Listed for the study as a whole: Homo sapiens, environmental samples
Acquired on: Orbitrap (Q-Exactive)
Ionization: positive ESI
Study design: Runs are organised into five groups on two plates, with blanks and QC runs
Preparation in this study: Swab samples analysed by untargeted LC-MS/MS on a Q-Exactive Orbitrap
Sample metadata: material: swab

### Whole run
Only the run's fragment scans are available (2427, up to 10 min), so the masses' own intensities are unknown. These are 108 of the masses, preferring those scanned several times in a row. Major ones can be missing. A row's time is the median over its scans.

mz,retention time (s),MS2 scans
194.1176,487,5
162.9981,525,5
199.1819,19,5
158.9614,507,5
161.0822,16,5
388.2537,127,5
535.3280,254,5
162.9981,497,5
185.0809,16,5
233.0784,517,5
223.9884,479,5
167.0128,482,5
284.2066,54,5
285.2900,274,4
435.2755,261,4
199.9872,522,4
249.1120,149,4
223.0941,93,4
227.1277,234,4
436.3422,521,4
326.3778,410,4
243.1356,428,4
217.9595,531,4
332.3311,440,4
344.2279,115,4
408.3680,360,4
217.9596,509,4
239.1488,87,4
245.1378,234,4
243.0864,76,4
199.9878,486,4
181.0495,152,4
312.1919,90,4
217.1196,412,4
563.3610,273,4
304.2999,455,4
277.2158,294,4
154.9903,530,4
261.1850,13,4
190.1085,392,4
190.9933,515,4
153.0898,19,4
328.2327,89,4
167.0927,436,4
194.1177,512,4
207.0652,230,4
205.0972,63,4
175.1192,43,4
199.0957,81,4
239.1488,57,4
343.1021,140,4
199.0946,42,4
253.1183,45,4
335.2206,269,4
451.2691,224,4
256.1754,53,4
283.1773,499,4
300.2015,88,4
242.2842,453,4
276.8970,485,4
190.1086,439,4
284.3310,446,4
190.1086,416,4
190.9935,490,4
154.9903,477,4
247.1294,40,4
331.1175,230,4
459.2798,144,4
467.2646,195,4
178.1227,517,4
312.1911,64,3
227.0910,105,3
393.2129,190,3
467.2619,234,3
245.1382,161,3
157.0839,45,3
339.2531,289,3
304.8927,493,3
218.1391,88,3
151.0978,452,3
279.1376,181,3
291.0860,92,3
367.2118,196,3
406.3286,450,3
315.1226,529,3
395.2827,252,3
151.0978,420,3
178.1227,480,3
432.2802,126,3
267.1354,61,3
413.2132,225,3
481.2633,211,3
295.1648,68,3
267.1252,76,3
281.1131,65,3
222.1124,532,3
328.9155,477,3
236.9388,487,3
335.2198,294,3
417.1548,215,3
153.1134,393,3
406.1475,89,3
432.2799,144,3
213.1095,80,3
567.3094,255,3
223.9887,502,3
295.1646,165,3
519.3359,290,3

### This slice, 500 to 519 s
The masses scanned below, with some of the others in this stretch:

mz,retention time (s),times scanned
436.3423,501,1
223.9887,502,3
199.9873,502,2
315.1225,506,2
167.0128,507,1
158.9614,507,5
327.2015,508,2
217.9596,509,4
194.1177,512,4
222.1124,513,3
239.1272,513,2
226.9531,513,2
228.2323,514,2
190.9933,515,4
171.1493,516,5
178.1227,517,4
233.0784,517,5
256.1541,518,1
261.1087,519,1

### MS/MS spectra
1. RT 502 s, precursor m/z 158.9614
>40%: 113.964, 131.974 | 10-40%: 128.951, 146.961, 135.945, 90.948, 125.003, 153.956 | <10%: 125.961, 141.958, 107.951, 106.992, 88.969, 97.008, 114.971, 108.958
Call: Likely salt cluster ion. Confidence 0.80.

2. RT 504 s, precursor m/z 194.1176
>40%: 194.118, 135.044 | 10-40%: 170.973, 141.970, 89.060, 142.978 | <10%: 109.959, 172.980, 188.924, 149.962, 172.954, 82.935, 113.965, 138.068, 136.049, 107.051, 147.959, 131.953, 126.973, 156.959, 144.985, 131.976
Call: The ion is C11H16NO2+.

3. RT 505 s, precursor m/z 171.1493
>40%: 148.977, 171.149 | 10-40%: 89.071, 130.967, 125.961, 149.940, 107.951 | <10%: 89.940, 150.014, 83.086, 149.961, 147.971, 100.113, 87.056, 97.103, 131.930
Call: Best ion formula, uncertain: C9H19N2O+. The call may need more than this one scan. Much of the strong signal is not assigned to this ion.

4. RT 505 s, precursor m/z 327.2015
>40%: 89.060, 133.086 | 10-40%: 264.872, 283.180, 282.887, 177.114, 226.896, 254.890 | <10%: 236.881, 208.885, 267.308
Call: Tentatively heptaethylene glycol, OCCOCCOCCOCCOCCOCCOCCO (C14H30O8, [M+H]+). Confidence 0.52. Class: Organooxygen compounds.
Ranked candidates for C14H30O8 [M+H]+:
0.52 heptaethylene glycol, OCCOCCOCCOCCOCCOCCOCCO
0.48 none of these
Annotated peaks:
m/z 89.060 C4H9O2+
m/z 133.086 C6H13O3+ loss of C8H18O5

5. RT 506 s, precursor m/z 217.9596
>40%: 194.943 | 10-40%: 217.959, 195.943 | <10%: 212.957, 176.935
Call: Likely inorganic or metal-containing ion. Confidence 0.80.

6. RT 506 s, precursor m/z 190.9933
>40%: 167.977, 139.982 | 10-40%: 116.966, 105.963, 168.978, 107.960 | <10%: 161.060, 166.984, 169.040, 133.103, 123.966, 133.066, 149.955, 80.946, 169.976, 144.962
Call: Likely inorganic or metal-containing ion. Confidence 0.80.

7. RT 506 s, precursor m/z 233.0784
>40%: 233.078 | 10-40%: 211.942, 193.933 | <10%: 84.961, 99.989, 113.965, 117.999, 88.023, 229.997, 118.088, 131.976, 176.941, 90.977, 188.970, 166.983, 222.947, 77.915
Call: Likely inorganic or metal-containing ion. This scan alone may not settle the call. Confidence 0.78.

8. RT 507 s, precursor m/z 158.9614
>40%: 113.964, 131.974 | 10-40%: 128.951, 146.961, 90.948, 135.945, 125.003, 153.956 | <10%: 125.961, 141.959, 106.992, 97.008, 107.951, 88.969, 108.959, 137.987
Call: Likely salt cluster ion. Confidence 0.80.

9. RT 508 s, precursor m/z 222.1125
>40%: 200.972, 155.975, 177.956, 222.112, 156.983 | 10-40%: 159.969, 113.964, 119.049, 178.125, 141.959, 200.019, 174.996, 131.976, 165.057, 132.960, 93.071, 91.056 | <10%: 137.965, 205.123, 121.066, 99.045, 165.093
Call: Best ion formula, uncertain: C12H16NO3+. This scan alone may not settle the call. Much of the strong signal is not assigned to this ion.

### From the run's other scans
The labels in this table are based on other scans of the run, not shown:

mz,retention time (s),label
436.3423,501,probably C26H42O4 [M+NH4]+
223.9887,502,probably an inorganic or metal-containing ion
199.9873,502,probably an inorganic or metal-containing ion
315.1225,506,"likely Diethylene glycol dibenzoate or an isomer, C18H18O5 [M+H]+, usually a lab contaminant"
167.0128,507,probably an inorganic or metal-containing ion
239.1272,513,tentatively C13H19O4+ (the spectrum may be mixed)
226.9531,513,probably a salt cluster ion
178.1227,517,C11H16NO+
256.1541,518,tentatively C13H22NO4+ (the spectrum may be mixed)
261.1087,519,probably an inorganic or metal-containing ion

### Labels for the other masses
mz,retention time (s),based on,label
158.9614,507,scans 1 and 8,probably a salt cluster ion
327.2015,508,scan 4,"tentatively heptaethylene glycol, C14H30O8 [M+H]+, usually a lab contaminant"
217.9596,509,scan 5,probably an inorganic or metal-containing ion
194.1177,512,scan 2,probably C11H16NO2+
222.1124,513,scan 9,tentatively C12H16NO3+ (the spectrum may be mixed)
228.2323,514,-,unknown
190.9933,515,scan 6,probably an inorganic or metal-containing ion
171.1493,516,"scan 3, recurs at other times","tentatively C9H19N2O+ (the spectrum may be mixed) (perhaps background, or a peak's tail)"
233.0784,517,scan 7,probably an inorganic or metal-containing ion